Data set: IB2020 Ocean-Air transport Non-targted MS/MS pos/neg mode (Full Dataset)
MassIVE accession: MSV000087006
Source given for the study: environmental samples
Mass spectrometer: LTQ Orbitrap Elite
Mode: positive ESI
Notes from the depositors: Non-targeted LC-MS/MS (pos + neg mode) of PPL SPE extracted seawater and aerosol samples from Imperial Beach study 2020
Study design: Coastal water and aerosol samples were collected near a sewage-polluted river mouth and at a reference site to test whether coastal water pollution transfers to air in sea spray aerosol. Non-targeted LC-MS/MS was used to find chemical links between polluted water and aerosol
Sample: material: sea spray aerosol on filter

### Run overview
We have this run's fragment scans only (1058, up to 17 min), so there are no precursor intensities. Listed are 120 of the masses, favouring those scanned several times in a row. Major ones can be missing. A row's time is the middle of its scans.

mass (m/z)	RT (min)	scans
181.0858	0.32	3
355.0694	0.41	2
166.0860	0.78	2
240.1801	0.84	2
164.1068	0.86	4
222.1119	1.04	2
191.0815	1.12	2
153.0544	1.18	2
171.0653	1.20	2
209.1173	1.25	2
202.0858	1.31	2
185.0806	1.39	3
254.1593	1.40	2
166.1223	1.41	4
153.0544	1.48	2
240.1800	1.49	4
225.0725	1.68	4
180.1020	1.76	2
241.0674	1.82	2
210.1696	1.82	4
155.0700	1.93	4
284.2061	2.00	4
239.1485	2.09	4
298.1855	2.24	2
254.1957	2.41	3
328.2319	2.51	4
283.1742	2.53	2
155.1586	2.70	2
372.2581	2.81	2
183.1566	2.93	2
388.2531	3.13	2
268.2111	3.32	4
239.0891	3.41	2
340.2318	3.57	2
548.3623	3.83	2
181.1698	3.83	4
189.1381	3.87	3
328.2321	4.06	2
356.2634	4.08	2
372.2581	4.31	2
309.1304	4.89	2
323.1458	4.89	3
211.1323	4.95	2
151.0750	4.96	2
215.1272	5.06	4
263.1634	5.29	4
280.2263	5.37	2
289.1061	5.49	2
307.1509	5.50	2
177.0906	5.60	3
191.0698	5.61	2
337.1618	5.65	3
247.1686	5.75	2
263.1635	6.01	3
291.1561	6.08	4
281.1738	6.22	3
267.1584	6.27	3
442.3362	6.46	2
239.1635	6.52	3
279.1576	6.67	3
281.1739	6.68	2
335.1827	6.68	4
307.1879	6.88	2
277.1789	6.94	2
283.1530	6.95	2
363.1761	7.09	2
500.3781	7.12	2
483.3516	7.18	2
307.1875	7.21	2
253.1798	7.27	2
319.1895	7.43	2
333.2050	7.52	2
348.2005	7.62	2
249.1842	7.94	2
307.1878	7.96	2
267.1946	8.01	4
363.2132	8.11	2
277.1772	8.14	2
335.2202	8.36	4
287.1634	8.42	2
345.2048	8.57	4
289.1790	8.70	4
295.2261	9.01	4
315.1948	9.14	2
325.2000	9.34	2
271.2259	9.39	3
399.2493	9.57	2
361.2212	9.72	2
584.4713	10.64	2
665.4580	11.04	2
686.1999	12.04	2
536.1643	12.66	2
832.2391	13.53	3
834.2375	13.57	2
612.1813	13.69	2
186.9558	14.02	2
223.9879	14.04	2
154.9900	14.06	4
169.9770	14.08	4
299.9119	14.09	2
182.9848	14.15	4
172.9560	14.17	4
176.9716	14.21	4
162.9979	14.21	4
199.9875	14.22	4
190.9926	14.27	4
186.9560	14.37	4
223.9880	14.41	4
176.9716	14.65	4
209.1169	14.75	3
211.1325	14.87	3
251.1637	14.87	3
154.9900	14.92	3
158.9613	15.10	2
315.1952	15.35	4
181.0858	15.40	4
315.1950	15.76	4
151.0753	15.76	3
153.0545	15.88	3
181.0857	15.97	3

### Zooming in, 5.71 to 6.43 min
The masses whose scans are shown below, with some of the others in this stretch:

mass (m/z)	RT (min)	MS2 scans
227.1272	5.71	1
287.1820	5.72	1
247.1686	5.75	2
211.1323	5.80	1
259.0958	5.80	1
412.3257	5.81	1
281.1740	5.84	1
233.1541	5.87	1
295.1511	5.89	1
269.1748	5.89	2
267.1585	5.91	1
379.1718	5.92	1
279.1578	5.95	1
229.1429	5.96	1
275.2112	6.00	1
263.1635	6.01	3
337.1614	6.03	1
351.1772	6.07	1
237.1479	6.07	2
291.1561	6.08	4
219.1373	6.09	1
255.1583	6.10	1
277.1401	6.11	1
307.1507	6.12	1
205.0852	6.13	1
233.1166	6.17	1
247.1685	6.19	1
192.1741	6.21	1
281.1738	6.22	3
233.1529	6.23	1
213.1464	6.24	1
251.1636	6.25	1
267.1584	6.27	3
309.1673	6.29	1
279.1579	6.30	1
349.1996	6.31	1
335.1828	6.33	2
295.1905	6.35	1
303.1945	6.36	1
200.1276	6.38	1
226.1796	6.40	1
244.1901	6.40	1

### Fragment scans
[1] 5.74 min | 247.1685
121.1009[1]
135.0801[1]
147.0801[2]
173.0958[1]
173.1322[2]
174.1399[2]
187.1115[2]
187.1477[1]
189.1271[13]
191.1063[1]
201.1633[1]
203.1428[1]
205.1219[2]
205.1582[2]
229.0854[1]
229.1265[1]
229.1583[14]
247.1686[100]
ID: Composition C16H23O2+; not identified further.
Annotated peaks: 247.1686 C16H23O2+ (precursor); 229.1583 C16H21O+; 205.1582 C14H21O+; 205.1219 C13H17O2+; 203.1428 C14H19O+; 201.1633 C15H21+; 191.1063 C12H15O2+; 189.1271 C13H17O+; 187.1477 C14H19+; 187.1115 C13H15O+; 174.1399 C13H18+•; 173.1322 C13H17+; 173.0958 C12H13O+; 147.0801 C10H11O+; 135.0801 C9H11O+; 121.1009 C9H13+

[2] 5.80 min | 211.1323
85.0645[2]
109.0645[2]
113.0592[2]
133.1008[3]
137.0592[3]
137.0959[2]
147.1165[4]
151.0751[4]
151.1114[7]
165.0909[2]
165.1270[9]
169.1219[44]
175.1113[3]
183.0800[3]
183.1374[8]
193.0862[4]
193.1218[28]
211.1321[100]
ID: Composition C12H19O3+; not identified further.
Annotated peaks: 211.1321 C12H19O3+ (precursor); 193.1218 C12H17O2+; 183.1374 C11H19O2+; 175.1113 C12H15O+; 169.1219 C10H17O2+; 165.1270 C11H17O+; 165.0909 C10H13O2+; 151.1114 C10H15O+; 151.0751 C9H11O2+; 147.1165 C11H15+; 137.0959 C9H13O+; 137.0592 C8H9O2+; 133.1008 C10H13+; 113.0592 C6H9O2+; 109.0645 C7H9O+; 85.0645 C5H9O+

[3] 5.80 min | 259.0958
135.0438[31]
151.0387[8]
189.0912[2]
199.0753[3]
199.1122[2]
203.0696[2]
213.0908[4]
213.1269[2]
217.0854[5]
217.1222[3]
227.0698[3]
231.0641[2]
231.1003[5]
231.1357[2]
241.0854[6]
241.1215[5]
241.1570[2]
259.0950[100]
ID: Composition C15H15O4+; not identified further.
Annotated peaks: 259.0950 C15H15O4+ (precursor); 241.0854 C15H13O3+; 231.1003 C14H15O3+; 231.0641 C13H11O4+; 227.0698 C14H11O3+; 217.0854 C13H13O3+; 213.0908 C14H13O2+; 203.0696 C12H11O3+; 199.0753 C13H11O2+; 189.0912 C12H13O2+; 151.0387 C8H7O3+; 135.0438 C8H7O2+

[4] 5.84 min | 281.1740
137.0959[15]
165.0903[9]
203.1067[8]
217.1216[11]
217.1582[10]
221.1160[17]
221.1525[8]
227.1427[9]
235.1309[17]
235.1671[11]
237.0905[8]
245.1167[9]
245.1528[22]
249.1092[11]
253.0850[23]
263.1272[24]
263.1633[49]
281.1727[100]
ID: Composition C16H25O4+; not identified further.
Annotated peaks: 281.1727 C16H25O4+ (precursor); 263.1633 C16H23O3+; 245.1528 C16H21O2+; 227.1427 C16H19O+; 221.1525 C14H21O2+; 221.1160 C13H17O3+; 217.1582 C15H21O+; 217.1216 C14H17O2+; 203.1067 C13H15O2+; 165.0903 C10H13O2+; 137.0959 C9H13O+

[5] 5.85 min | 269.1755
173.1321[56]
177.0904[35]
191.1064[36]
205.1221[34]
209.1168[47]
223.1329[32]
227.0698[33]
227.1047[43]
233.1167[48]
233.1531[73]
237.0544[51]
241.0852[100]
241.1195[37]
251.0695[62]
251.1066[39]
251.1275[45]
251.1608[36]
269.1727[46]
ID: Precursor loses C2H6O to 223.1329.

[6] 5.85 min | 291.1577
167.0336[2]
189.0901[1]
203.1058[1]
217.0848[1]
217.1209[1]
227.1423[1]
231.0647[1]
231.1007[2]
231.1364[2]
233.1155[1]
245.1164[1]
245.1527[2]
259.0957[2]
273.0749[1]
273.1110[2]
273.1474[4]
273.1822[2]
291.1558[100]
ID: Ranked ion formulas (unconfirmed): C17H23O4+, score 0.91. The first would be C17H22O4 as [M+H]+. If C17H23O4+: fragment formulas: 273.1474 C17H21O3+, 245.1527 C16H21O2+, 245.1164 C15H17O3+, 233.1155 C14H17O3+, 231.1364 C15H19O2+, 231.1007 C14H15O3+, 227.1423 C16H19O+, 217.1209 C14H17O2+, 217.0848 C13H13O3+, 203.1058 C13H15O2+, 189.0901 C12H13O2+, 167.0336 C8H7O4+. Precursor loses H2O to 273.1474, CH2O2 to 245.1527, C2H6O to 245.1164, C2H4O2 to 231.1364.

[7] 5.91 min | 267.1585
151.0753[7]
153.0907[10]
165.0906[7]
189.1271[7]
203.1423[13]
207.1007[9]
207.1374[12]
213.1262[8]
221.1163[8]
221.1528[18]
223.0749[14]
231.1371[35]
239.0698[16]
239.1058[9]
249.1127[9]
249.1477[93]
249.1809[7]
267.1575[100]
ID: Composition C15H23O4+; not identified further.
Annotated peaks: 267.1575 C15H23O4+ (precursor); 249.1477 C15H21O3+; 231.1371 C15H19O2+; 221.1528 C14H21O2+; 221.1163 C13H17O3+; 213.1262 C15H17O+; 207.1374 C13H19O2+; 207.1007 C12H15O3+; 203.1423 C14H19O+; 189.1271 C13H17O+; 165.0906 C10H13O2+; 153.0907 C9H13O2+; 151.0753 C9H11O2+

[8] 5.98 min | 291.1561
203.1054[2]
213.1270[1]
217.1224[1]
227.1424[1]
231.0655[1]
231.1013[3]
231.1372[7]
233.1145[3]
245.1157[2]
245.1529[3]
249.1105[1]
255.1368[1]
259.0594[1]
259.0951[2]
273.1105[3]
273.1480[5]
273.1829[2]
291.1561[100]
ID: Best ion formula, uncertain: C15H24NaO4+.

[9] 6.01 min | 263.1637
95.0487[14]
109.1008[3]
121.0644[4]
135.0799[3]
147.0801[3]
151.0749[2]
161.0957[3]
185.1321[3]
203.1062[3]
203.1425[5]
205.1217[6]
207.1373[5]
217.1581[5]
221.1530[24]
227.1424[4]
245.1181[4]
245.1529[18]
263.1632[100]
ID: Composition C16H23O3+; not identified further.
Annotated peaks: 263.1632 C16H23O3+ (precursor); 245.1529 C16H21O2+; 227.1424 C16H19O+; 221.1530 C14H21O2+; 217.1581 C15H21O+; 207.1373 C13H19O2+; 205.1217 C13H17O2+; 203.1425 C14H19O+; 203.1062 C13H15O2+; 185.1321 C14H17+; 161.0957 C11H13O+; 151.0749 C9H11O2+; 147.0801 C10H11O+; 135.0799 C9H11O+; 121.0644 C8H9O+; 109.1008 C8H13+; 95.0487 C6H7O+

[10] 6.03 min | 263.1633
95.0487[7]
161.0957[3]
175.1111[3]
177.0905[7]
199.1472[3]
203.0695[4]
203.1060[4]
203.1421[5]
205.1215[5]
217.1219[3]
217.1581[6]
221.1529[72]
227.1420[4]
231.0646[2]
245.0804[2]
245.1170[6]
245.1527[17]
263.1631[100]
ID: Composition C16H23O3+; not identified further.
Annotated peaks: 263.1631 C16H23O3+ (precursor); 245.1527 C16H21O2+; 227.1420 C16H19O+; 221.1529 C14H21O2+; 217.1581 C15H21O+; 217.1219 C14H17O2+; 205.1215 C13H17O2+; 203.1421 C14H19O+; 203.1060 C13H15O2+; 199.1472 C15H19+; 177.0905 C11H13O2+; 175.1111 C12H15O+; 95.0487 C6H7O+

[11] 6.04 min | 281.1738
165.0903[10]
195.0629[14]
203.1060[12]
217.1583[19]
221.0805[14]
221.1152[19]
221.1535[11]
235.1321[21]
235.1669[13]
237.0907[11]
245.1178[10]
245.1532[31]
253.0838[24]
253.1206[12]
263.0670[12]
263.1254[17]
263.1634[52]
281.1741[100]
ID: Composition C16H25O4+; not identified further.
Annotated peaks: 281.1741 C16H25O4+ (precursor); 263.1634 C16H23O3+; 245.1532 C16H21O2+; 235.1321 C14H19O3+; 221.1535 C14H21O2+; 217.1583 C15H21O+; 203.1060 C13H15O2+; 165.0903 C10H13O2+

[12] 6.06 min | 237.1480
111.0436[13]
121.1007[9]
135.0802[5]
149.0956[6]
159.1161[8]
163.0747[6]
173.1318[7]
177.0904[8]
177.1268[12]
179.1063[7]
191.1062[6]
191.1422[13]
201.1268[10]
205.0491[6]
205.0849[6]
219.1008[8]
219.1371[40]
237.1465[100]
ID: Composition C14H21O3+; not identified further.
Annotated peaks: 237.1465 C14H21O3+ (precursor); 219.1371 C14H19O2+; 201.1268 C14H17O+; 191.1422 C13H19O+; 191.1062 C12H15O2+; 179.1063 C11H15O2+; 177.1268 C12H17O+; 177.0904 C11H13O2+; 173.1318 C13H17+; 163.0747 C10H11O2+; 159.1161 C12H15+; 149.0956 C10H13O+; 135.0802 C9H11O+; 121.1007 C9H13+; 111.0436 C6H7O2+

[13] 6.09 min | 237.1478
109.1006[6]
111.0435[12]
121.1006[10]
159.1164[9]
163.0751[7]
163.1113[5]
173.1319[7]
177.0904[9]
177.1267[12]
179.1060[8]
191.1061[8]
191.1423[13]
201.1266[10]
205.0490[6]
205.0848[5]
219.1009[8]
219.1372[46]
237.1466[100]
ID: Composition C14H21O3+; not identified further.
Annotated peaks: 237.1466 C14H21O3+ (precursor); 219.1372 C14H19O2+; 201.1266 C14H17O+; 191.1423 C13H19O+; 191.1061 C12H15O2+; 179.1060 C11H15O2+; 177.1267 C12H17O+; 177.0904 C11H13O2+; 173.1319 C13H17+; 163.1113 C11H15O+; 163.0751 C10H11O2+; 159.1164 C12H15+; 121.1006 C9H13+; 111.0435 C6H7O2+; 109.1006 C8H13+

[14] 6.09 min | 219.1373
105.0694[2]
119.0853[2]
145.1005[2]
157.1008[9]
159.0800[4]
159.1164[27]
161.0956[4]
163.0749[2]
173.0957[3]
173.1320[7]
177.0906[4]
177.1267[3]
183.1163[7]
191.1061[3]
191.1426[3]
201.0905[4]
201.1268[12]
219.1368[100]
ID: Composition C14H19O2+; not identified further.
Annotated peaks: 219.1368 C14H19O2+ (precursor); 201.1268 C14H17O+; 191.1426 C13H19O+; 191.1061 C12H15O2+; 183.1163 C14H15+; 177.1267 C12H17O+; 177.0906 C11H13O2+; 173.1320 C13H17+; 173.0957 C12H13O+; 163.0749 C10H11O2+; 161.0956 C11H13O+; 159.1164 C12H15+; 159.0800 C11H11O+; 157.1008 C12H13+; 145.1005 C11H13+; 119.0853 C9H11+; 105.0694 C8H9+

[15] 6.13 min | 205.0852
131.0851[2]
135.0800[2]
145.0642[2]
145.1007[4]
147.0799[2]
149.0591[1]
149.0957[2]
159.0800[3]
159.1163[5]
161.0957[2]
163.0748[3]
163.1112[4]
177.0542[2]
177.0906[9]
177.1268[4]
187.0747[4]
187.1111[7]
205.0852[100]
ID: Composition C12H13O3+; not identified further. This scan alone may not settle the call.
Annotated peaks: 205.0852 C12H13O3+ (precursor); 187.0747 C12H11O2+; 177.0906 C11H13O2+; 177.0542 C10H9O3+; 163.0748 C10H11O2+; 161.0957 C11H13O+; 159.0800 C11H11O+; 149.0957 C10H13O+; 149.0591 C9H9O2+; 147.0799 C10H11O+; 145.0642 C10H9O+; 135.0800 C9H11O+; 131.0851 C10H11+

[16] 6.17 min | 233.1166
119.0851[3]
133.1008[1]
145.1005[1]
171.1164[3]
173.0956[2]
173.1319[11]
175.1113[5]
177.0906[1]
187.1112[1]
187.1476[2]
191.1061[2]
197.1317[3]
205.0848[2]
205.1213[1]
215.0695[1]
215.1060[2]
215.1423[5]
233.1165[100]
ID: Composition C14H17O3+; not identified further.
Annotated peaks: 233.1165 C14H17O3+ (precursor); 215.1060 C14H15O2+; 205.1213 C13H17O2+; 205.0848 C12H13O3+; 191.1061 C12H15O2+; 187.1112 C13H15O+; 177.0906 C11H13O2+; 175.1113 C12H15O+; 173.0956 C12H13O+; 171.1164 C13H15+; 145.1005 C11H13+; 133.1008 C10H13+; 119.0851 C9H11+

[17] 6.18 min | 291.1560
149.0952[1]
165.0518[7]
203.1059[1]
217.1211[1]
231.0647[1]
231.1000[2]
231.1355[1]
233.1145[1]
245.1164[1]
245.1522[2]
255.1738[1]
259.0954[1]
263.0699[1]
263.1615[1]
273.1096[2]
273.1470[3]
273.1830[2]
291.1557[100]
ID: Precursor loses CO to 263.1615, C2H4O2 to 231.1355. By mass alone: 149.0952 C10H13O+.

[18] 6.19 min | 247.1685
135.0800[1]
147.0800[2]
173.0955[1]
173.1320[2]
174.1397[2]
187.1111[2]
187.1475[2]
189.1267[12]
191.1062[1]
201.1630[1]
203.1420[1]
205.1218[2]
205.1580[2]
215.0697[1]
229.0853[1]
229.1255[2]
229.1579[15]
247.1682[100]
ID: Composition C16H23O2+; not identified further.
Annotated peaks: 247.1682 C16H23O2+ (precursor); 229.1579 C16H21O+; 205.1580 C14H21O+; 205.1218 C13H17O2+; 203.1420 C14H19O+; 201.1630 C15H21+; 191.1062 C12H15O2+; 189.1267 C13H17O+; 187.1475 C14H19+; 187.1111 C13H15O+; 174.1397 C13H18+•; 173.1320 C13H17+; 173.0955 C12H13O+; 147.0800 C10H11O+; 135.0800 C9H11O+

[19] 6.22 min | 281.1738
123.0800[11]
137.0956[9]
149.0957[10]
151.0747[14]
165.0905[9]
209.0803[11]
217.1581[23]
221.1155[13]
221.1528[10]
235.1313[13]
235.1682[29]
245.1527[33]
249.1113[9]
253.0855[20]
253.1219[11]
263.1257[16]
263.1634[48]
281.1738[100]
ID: Composition C16H25O4+; not identified further.
Annotated peaks: 281.1738 C16H25O4+ (precursor); 263.1634 C16H23O3+; 245.1527 C16H21O2+; 235.1682 C15H23O2+; 235.1313 C14H19O3+; 221.1528 C14H21O2+; 221.1155 C13H17O3+; 217.1581 C15H21O+; 209.0803 C11H13O4+; 165.0905 C10H13O2+; 151.0747 C9H11O2+; 149.0957 C10H13O+; 137.0956 C9H13O+; 123.0800 C8H11O+

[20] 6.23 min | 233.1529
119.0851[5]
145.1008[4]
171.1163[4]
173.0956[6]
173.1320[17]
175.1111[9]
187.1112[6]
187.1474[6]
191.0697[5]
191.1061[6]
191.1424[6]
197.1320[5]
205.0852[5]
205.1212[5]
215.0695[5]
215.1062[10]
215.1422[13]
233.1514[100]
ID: Composition C15H21O2+; not identified further.
Annotated peaks: 233.1514 C15H21O2+ (precursor); 215.1422 C15H19O+; 205.1212 C13H17O2+; 197.1320 C15H17+; 191.1424 C13H19O+; 191.1061 C12H15O2+; 187.1474 C14H19+; 187.1112 C13H15O+; 175.1111 C12H15O+; 173.1320 C13H17+; 173.0956 C12H13O+; 171.1163 C13H15+; 145.1008 C11H13+; 119.0851 C9H11+

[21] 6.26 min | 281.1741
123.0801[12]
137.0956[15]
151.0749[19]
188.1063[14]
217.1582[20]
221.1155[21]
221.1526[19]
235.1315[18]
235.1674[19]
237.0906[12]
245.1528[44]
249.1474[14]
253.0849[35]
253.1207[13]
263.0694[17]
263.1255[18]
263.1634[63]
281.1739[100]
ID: Ion C16H25O4+, likely [M+H]+ of C16H24O4; structure open.
Annotated peaks: 281.1739 C16H25O4+ (precursor); 263.1634 C16H23O3+; 249.1474 C15H21O3+; 245.1528 C16H21O2+; 235.1315 C14H19O3+; 221.1526 C14H21O2+; 221.1155 C13H17O3+; 217.1582 C15H21O+; 151.0749 C9H11O2+; 137.0956 C9H13O+; 123.0801 C8H11O+

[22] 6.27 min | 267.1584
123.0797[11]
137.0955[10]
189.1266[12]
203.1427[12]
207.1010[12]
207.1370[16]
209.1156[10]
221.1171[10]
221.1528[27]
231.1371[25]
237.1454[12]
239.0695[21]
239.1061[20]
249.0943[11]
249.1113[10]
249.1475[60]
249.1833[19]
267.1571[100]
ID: Composition C15H23O4+; not identified further.
Annotated peaks: 267.1571 C15H23O4+ (precursor); 249.1475 C15H21O3+; 231.1371 C15H19O2+; 221.1528 C14H21O2+; 221.1171 C13H17O3+; 209.1156 C12H17O3+; 207.1370 C13H19O2+; 207.1010 C12H15O3+; 203.1427 C14H19O+; 189.1266 C13H17O+; 137.0955 C9H13O+; 123.0797 C8H11O+

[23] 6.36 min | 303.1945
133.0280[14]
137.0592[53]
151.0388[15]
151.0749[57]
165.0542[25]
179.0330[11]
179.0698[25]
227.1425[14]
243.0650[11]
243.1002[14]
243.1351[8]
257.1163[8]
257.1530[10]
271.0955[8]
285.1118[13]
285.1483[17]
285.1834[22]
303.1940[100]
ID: Composition C19H27O3+; not identified further.
Annotated peaks: 303.1940 C19H27O3+ (precursor); 285.1834 C19H25O2+; 257.1530 C17H21O2+; 227.1425 C16H19O+; 179.0698 C10H11O3+; 165.0542 C9H9O3+; 151.0749 C9H11O2+; 151.0388 C8H7O3+; 137.0592 C8H9O2+; 133.0280 C8H5O2+

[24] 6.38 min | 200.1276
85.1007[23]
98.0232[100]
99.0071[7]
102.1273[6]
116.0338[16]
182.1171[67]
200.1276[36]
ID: Ion C10H18NO3+, likely [M+H]+ of C10H17NO3; structure open. Likely class: Fatty Acyls.
Annotated peaks: 200.1276 C10H18NO3+ (precursor); 182.1171 C10H16NO2+; 116.0338 C4H6NO3+; 102.1273 C6H16N+; 99.0071 C4H3O3+; 98.0232 C4H4NO2+; 85.1007 C6H13+
Chance of each structure for C10H17NO3 [M+H]+: 0.13 4-(hexylamino)-4-oxobut-2-enoic acid, CCCCCCNC(=O)C=CC(=O)O; 0.03 4-(2-ethylbutylamino)-4-oxobut-2-enoic acid, CCC(CC)CNC(=O)C=CC(=O)O; 0.84 other

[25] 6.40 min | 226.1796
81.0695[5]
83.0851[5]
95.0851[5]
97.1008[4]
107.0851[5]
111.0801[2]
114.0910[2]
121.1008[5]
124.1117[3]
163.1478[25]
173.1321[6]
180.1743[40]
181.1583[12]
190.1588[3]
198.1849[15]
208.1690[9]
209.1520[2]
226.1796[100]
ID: Composition C13H24NO2+; not identified further.
Annotated peaks: 226.1796 C13H24NO2+ (precursor); 209.1520 C13H21O2+; 208.1690 C13H22NO+; 198.1849 C12H24NO+; 190.1588 C13H20N+; 181.1583 C12H21O+; 180.1743 C12H22N+; 173.1321 C13H17+; 163.1478 C12H19+; 124.1117 C8H14N+; 121.1008 C9H13+; 114.0910 C6H12NO+; 111.0801 C7H11O+; 107.0851 C8H11+; 97.1008 C7H13+; 95.0851 C7H11+; 83.0851 C6H11+; 81.0695 C6H9+

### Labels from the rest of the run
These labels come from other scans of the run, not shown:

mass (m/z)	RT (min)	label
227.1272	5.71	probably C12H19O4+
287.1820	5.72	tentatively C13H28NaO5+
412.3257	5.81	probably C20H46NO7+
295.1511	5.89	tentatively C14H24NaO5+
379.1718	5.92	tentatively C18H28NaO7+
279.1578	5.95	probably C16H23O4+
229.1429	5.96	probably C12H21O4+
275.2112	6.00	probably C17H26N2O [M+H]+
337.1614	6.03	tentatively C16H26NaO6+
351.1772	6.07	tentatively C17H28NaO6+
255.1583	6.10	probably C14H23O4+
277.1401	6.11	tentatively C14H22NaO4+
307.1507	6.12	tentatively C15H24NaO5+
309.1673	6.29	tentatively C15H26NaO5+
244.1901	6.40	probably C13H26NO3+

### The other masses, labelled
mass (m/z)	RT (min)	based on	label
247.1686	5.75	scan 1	C16H23O2+
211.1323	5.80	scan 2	C12H19O3+
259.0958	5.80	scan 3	C15H15O4+
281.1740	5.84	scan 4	C16H25O4+
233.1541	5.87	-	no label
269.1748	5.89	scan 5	no label
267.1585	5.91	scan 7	C15H23O4+
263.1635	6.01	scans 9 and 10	C16H23O3+
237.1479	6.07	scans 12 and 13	C14H21O3+
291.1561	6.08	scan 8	tentatively C15H24NaO4+
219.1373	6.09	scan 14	C14H19O2+
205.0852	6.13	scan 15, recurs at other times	probably C12H13O3+ (perhaps background, or a peak's tail)
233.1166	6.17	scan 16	C14H17O3+
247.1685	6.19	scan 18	C16H23O2+
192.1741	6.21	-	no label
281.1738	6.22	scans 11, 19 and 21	probably C16H24O4 [M+H]+
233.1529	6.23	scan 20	C15H21O2+
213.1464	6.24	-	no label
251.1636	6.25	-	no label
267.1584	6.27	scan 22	C15H23O4+
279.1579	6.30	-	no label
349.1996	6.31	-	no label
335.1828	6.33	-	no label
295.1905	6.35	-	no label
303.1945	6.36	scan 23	C19H27O3+
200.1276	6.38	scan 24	probably C10H17NO3 [M+H]+
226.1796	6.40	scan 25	C13H24NO2+